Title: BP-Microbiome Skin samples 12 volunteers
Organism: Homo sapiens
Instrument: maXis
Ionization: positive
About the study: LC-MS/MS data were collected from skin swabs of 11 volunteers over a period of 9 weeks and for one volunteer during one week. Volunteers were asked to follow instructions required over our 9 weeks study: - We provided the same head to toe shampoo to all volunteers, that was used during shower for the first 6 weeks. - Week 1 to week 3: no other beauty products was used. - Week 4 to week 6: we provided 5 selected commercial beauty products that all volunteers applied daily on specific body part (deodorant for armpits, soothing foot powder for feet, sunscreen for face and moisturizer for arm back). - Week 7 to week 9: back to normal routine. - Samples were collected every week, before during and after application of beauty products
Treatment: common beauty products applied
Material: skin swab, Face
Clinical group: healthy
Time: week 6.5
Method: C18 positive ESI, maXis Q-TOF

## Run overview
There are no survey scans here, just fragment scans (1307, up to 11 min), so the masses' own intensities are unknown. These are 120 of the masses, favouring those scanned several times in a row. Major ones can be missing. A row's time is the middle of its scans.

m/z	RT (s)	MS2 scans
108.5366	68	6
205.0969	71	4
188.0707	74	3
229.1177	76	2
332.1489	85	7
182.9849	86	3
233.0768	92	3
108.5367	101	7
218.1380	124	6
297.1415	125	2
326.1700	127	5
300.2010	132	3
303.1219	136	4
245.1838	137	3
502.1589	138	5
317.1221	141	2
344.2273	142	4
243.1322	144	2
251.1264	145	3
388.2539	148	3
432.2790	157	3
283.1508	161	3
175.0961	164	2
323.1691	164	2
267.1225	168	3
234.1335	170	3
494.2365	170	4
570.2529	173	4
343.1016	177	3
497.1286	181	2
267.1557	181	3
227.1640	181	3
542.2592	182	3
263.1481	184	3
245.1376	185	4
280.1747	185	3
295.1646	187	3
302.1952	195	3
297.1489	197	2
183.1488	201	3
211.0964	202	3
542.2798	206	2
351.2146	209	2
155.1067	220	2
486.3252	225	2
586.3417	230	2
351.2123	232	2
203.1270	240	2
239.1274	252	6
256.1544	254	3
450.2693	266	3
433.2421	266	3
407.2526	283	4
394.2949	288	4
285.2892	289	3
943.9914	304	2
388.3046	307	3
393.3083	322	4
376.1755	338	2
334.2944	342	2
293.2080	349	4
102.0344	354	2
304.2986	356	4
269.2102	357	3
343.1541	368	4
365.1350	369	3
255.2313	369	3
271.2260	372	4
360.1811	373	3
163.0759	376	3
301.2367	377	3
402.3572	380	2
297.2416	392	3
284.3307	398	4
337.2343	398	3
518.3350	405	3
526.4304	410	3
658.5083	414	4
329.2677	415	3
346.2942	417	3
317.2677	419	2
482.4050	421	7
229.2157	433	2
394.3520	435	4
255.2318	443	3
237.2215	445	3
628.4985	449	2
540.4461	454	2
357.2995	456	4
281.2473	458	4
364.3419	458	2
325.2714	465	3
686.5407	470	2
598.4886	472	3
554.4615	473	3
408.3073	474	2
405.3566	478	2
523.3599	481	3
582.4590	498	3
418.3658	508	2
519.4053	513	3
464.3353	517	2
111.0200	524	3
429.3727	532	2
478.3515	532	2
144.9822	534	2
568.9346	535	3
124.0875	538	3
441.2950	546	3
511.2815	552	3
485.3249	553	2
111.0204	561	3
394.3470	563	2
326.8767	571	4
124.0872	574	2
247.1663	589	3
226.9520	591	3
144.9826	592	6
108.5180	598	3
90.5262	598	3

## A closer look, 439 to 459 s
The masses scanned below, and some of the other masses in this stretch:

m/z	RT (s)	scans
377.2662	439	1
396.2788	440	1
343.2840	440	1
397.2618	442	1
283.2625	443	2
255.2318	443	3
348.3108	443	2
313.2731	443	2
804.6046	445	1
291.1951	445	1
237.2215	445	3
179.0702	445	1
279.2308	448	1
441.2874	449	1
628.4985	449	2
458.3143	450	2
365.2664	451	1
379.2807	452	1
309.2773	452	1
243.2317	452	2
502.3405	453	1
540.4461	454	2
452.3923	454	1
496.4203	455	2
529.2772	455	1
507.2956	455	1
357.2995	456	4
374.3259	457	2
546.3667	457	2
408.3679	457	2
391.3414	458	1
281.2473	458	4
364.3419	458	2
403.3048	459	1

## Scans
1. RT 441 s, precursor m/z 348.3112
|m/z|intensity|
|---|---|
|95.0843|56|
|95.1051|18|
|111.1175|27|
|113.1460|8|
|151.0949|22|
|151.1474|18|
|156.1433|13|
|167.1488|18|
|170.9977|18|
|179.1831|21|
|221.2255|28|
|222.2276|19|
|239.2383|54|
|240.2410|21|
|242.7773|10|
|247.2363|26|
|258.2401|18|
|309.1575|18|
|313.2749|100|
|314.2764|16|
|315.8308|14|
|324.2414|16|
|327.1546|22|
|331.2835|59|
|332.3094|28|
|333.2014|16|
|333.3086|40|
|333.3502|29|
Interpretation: Ion formula C19H42NO4+; adduct and structure open.
Peak formulas, by exact mass: 331.2835 = C19H39O4+ (loss of NH3) | 313.2749 = C19H37O3+ (loss of H2O + NH3) | 258.2401 = C15H32NO2+ (loss of C4H10O2) | 239.2383 = C16H31O+ | 221.2255 = C16H29+ | 151.1474 = C11H19+ | 151.0949 = C6H15O4+ (loss of C13H27N) | 111.1175 = C8H15+ | 95.0843 = C7H11+

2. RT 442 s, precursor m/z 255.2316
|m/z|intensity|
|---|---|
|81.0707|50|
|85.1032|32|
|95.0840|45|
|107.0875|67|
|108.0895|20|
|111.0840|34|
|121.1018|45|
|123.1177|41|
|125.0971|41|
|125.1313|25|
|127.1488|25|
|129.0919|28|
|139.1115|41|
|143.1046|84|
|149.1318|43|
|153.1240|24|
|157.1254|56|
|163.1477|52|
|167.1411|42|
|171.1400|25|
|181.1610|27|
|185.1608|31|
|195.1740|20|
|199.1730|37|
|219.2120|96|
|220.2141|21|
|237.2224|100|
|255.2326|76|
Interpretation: Ion formula C16H31O2+; adduct and structure open.

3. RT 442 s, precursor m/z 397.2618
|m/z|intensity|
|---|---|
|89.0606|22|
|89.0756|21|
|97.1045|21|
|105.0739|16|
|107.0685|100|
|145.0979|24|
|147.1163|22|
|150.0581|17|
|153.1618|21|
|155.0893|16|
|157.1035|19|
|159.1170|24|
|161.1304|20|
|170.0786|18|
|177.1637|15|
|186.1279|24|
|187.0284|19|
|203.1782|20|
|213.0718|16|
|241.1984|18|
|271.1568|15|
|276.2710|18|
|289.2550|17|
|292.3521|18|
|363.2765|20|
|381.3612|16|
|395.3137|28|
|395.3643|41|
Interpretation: By mass alone: 159.1170 C12H15+, 89.0606 C4H9O2+. Commonly read as 89.0606 (polyethylene glycol unit), though other structures fit. No formula scored well. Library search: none.

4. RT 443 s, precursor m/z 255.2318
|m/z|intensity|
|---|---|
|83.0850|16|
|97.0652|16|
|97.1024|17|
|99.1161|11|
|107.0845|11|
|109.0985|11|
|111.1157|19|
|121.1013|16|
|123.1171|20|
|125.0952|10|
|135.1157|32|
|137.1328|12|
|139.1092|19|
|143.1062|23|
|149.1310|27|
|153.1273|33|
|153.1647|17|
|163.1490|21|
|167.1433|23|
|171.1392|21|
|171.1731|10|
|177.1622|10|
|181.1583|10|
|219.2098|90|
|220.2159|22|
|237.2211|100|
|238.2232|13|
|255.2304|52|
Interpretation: Ion formula C16H31O2+; adduct and structure open.
Peak formulas, by exact mass: 255.2304 = precursor | 237.2211 = C16H29O+ (loss of H2O) | 219.2098 = C16H27+ (loss of 2 H2O) | 181.1583 = C12H21O+ (loss of C4H10O) | 177.1622 = C13H21+ | 171.1731 = C11H23O+ (loss of C5H8O) | 171.1392 = C10H19O2+ (loss of C6H12) | 167.1433 = C11H19O+ (loss of C5H12O) | 153.1647 = C11H21+ (loss of C5H10O2) | 153.1273 = C10H17O+ (loss of C6H14O) | 143.1062 = C8H15O2+ (loss of C8H16) | 137.1328 = C10H17+ (loss of C6H14O2) | 135.1157 = C10H15+ | 125.0952 = C8H13O+ (loss of C8H18O) | 123.1171 = C9H15+ (loss of C7H16O2) | 121.1013 = C9H13+ | 111.1157 = C8H15+ (loss of C8H16O2) | 107.0845 = C8H11+ | 99.1161 = C7H15+ (loss of C9H16O2) | 97.1024 = C7H13+ (loss of C9H18O2) | 97.0652 = C6H9O+ (loss of C10H22O) | 83.0850 = C6H11+ (loss of C10H20O2)

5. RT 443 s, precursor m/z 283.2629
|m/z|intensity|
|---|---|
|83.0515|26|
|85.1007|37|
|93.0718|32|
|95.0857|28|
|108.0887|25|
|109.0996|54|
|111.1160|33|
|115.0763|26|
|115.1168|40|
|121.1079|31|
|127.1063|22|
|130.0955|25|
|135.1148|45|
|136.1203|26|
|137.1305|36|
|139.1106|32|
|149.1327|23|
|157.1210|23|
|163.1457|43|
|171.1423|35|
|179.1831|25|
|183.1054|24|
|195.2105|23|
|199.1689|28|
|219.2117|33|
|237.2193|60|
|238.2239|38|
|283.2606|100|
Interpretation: Tentatively the lipid FA 16:1 ethyl ester (C18H34O2, [M+H]+). Some main peaks are unassigned, so the spectrum may be mixed.

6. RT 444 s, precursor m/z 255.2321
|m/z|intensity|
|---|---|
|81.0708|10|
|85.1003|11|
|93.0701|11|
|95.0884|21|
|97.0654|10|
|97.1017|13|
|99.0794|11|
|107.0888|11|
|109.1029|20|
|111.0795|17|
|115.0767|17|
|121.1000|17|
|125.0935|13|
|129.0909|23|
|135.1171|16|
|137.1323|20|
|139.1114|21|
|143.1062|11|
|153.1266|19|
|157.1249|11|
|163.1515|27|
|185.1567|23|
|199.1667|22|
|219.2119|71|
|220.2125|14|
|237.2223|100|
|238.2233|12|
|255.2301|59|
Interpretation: Ion formula C16H31O2+; adduct and structure open.
Peak formulas, by exact mass: 255.2301 = precursor | 237.2223 = C16H29O+ (loss of H2O) | 219.2119 = C16H27+ (loss of 2 H2O) | 153.1266 = C10H17O+ (loss of C6H14O) | 143.1062 = C8H15O2+ (loss of C8H16) | 139.1114 = C9H15O+ (loss of C7H16O) | 137.1323 = C10H17+ (loss of C6H14O2) | 135.1171 = C10H15+ | 129.0909 = C7H13O2+ (loss of C9H18) | 121.1000 = C9H13+ | 115.0767 = C6H11O2+ (loss of C10H20) | 111.0795 = C7H11O+ (loss of C9H20O) | 99.0794 = C6H11O+ (loss of C10H20O) | 97.1017 = C7H13+ (loss of C9H18O2) | 97.0654 = C6H9O+ (loss of C10H22O) | 93.0701 = C7H9+ | 85.1003 = C6H13+ (loss of C10H18O2) | 81.0708 = C6H9+ (loss of C10H22O2)

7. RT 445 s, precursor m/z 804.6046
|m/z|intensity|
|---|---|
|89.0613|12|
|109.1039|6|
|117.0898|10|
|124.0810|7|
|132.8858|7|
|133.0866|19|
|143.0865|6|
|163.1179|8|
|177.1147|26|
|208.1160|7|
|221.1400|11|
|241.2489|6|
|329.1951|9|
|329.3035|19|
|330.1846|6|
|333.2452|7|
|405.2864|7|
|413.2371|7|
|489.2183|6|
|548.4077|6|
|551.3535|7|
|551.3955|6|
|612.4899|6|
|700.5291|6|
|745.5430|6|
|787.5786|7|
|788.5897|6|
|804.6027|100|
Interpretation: Mass differences fit NH3 to 787.5786. By mass alone: 143.0865 C11H11+. No formula scored well. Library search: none.

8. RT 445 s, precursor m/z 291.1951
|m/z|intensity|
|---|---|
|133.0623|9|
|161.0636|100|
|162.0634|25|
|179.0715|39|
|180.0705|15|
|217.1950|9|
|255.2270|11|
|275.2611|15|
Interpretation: Level 2: Octinoxate | C18H26O3 | [M+H]+ | CCCCC(CC)COC(=O)C=Cc1ccc(OC)cc1. Class: Phenylpropanoids and polyketides > Cinnamic acids and derivatives.
Peak formulas, by exact mass: 179.0715 = C10H11O3+ (loss of C8H16)

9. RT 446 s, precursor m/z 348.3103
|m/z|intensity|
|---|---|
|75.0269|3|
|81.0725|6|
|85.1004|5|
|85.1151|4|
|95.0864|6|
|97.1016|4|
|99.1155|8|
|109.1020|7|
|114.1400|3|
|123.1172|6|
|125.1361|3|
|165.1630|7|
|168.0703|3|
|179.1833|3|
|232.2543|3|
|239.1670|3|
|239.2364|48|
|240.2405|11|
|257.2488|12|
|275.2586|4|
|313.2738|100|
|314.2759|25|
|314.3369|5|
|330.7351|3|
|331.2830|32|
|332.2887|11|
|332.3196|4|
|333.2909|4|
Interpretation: Tentative: MG 16:0 (C19H38O4, [M+NH4]+). Belongs to monoacylglycerol.
Peak formulas, by exact mass: 331.2830 = C19H39O4+ (loss of NH3) | 313.2738 = C19H37O3+ (loss of H2O + NH3) | 275.2586 = C16H35O3+ (loss of C3H7NO) | 257.2488 = C16H33O2+ (loss of C3H9NO2) | 239.2364 = C16H31O+ | 165.1630 = C12H21+ | 123.1172 = C9H15+ | 109.1020 = C8H13+ | 97.1016 = C7H13+ | 95.0864 = C7H11+ | 85.1004 = C6H13+

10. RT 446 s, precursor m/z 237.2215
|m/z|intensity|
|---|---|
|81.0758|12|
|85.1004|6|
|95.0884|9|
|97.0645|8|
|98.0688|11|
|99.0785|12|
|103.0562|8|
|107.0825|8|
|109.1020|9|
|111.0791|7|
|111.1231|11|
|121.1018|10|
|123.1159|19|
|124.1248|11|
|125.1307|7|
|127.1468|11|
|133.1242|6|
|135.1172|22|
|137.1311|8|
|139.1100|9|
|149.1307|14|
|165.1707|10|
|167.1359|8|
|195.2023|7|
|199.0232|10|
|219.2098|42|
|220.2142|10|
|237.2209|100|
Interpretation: Ion formula C16H29O+; adduct and structure open.

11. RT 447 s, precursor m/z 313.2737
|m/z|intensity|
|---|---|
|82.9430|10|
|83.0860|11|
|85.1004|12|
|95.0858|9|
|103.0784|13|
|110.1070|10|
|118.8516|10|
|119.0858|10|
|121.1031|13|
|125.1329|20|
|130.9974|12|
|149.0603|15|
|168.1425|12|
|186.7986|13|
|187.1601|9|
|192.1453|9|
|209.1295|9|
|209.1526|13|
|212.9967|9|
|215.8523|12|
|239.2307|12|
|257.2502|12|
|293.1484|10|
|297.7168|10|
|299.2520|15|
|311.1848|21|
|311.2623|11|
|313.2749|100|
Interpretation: Tentative composition C19H37O3+. This scan alone may not settle the call.

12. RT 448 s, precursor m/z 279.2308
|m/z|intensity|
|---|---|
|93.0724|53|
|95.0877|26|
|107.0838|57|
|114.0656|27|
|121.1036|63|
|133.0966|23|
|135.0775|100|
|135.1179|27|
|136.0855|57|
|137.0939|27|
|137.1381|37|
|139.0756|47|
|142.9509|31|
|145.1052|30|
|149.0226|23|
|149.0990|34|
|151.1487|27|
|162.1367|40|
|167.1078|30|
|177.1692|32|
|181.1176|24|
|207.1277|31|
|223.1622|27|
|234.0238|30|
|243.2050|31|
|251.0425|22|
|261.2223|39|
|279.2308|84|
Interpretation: Tentative composition C18H31O2+. Some main peaks are unassigned, so the spectrum may be mixed.

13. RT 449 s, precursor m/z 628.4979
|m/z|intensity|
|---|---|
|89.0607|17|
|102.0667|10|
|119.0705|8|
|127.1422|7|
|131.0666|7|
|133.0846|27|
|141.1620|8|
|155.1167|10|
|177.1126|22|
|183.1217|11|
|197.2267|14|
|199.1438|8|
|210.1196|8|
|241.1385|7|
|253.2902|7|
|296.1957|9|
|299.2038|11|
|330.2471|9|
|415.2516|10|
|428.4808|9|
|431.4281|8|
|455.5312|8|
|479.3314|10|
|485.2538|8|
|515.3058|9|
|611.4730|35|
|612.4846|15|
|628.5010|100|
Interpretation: Tentative composition C32H70NO10+.

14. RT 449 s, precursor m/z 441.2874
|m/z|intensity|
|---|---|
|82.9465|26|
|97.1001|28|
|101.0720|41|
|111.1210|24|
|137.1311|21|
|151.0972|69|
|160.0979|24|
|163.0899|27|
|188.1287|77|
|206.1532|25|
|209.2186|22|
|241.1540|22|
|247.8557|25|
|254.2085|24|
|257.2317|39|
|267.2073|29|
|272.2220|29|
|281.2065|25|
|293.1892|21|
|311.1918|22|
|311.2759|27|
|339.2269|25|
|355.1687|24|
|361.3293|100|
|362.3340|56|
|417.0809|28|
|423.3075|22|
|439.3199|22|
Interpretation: Mass differences fit SO3 to 361.3293. By mass alone: 101.0720 C4H9N2O+, 97.1001 C7H13+. No formula scored well. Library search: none.

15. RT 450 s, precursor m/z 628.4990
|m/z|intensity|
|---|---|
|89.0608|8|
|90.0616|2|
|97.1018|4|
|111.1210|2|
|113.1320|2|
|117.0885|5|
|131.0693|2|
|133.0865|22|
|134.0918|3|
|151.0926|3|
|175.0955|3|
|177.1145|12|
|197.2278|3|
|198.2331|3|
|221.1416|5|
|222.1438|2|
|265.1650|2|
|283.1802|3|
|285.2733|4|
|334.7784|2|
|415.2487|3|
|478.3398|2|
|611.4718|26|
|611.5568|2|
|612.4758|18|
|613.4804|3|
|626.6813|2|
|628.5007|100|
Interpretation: Ion formula C32H70NO10+; adduct and structure open. Likely class: Organooxygen compounds.
Peak formulas, by exact mass: 628.5007 = precursor | 611.4718 = C32H67O10+ (loss of NH3) | 265.1650 = C12H25O6+ | 197.2278 = C14H29+ | 175.0955 = C8H15O4+ | 133.0865 = C6H13O3+ | 131.0693 = C6H11O3+ | 113.1320 = C8H17+ | 97.1018 = C7H13+ | 89.0608 = C4H9O2+

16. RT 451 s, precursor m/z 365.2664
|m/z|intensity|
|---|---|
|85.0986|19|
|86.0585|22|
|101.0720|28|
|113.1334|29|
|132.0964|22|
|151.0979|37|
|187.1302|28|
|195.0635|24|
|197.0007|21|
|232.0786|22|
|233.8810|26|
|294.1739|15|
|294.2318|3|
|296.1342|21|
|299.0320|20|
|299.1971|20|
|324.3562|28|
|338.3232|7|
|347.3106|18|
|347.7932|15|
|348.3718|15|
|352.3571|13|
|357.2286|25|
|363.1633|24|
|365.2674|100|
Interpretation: Tentative composition C20H38NaO4+. Another ion of the same compound would help confirm this. Some main peaks are unassigned, so the spectrum may be mixed.

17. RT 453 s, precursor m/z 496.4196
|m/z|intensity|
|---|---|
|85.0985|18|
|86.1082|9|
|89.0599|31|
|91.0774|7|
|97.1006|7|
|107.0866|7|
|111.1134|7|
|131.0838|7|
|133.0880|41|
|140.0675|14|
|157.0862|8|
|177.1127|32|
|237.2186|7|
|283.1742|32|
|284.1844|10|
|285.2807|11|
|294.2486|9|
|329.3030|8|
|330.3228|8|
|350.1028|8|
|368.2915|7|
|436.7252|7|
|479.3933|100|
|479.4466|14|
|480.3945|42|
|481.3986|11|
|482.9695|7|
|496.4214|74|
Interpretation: Ion formula C26H58NO7+; adduct and structure open. Likely class: Organooxygen compounds.
Peak formulas, by exact mass: 496.4214 = precursor | 479.3933 = C26H55O7+ (loss of NH3) | 283.1742 = C12H27O7+ | 157.0862 = C8H13O3+ | 107.0866 = C8H11+ | 97.1006 = C7H13+

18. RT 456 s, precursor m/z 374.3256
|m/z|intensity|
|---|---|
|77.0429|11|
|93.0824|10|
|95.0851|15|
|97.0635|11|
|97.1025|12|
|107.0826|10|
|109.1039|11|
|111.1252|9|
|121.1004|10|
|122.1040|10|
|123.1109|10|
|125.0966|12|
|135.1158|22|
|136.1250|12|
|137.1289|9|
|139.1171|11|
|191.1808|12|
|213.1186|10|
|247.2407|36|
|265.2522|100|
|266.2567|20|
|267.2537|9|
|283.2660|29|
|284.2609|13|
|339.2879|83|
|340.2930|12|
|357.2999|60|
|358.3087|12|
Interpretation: Probably MG 18:1, C21H40O4, as [M+NH4]+.
Peak formulas, by exact mass: 357.2999 = C21H41O4+ (loss of NH3) | 339.2879 = C21H39O3+ (loss of H2O + NH3) | 265.2522 = C18H33O+ | 247.2407 = C18H31+ | 191.1808 = C14H23+ | 135.1158 = C10H15+ | 125.0966 = C8H13O+ | 121.1004 = C9H13+ | 97.1025 = C7H13+ | 97.0635 = C6H9O+ | 95.0851 = C7H11+

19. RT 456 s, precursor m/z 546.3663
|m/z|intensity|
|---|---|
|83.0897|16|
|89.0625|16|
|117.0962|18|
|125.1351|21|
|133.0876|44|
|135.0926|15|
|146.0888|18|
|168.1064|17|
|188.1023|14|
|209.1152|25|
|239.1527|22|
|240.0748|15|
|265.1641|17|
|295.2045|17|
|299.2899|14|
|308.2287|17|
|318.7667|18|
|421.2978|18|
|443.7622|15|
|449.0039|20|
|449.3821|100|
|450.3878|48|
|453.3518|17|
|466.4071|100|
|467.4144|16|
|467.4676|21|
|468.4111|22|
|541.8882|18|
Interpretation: Tentative composition C25H56NO9S+. This scan alone may not settle the call.

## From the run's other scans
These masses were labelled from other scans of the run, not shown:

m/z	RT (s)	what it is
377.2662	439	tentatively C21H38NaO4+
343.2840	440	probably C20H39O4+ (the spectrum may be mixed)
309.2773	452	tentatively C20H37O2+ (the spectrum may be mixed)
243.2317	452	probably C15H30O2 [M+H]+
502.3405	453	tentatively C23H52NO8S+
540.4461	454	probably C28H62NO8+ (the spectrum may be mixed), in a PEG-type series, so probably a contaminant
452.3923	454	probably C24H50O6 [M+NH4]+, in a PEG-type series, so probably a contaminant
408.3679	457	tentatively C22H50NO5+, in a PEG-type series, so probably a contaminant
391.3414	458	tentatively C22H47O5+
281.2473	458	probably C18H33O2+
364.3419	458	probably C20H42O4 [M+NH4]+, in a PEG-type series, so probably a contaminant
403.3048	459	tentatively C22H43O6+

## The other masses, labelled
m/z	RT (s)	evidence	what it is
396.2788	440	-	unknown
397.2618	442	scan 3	unknown
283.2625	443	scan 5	tentatively FA 16:1 ethyl ester, C18H34O2 [M+H]+ (the spectrum may be mixed)
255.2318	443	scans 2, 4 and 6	probably C16H31O2+
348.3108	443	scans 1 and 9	tentatively MG 16:0 or an isomer, C19H38O4 [M+NH4]+
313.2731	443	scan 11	tentatively C19H37O3+
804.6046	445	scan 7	unknown
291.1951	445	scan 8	putatively Octinoxate, C18H26O3 [M+H]+, usually a lab contaminant
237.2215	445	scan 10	probably C16H29O+
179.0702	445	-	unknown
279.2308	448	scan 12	tentatively C18H31O2+ (the spectrum may be mixed)
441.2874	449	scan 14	unknown
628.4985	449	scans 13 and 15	tentatively C32H70NO10+
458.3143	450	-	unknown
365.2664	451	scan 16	tentatively C20H38NaO4+ (the spectrum may be mixed)
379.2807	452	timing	probably [M+Na]+ of the molecule that gives 374.3259 (likely MG 18:1)
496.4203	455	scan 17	C26H58NO7+, in a PEG-type series, so probably a contaminant
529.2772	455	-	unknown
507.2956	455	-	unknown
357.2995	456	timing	probably [M+H]+ of the molecule that gives 374.3259 (likely MG 18:1)
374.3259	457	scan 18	likely MG 18:1, C21H40O4 [M+NH4]+
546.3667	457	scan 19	tentatively C25H56NO9S+

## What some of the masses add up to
- At 457 s, 3 masses probably come from one molecule, likely MG 18:1 (C21H40O4): 374.3259 [M+NH4]+, 357.2995 [M+H]+ and 379.2807 [M+Na]+.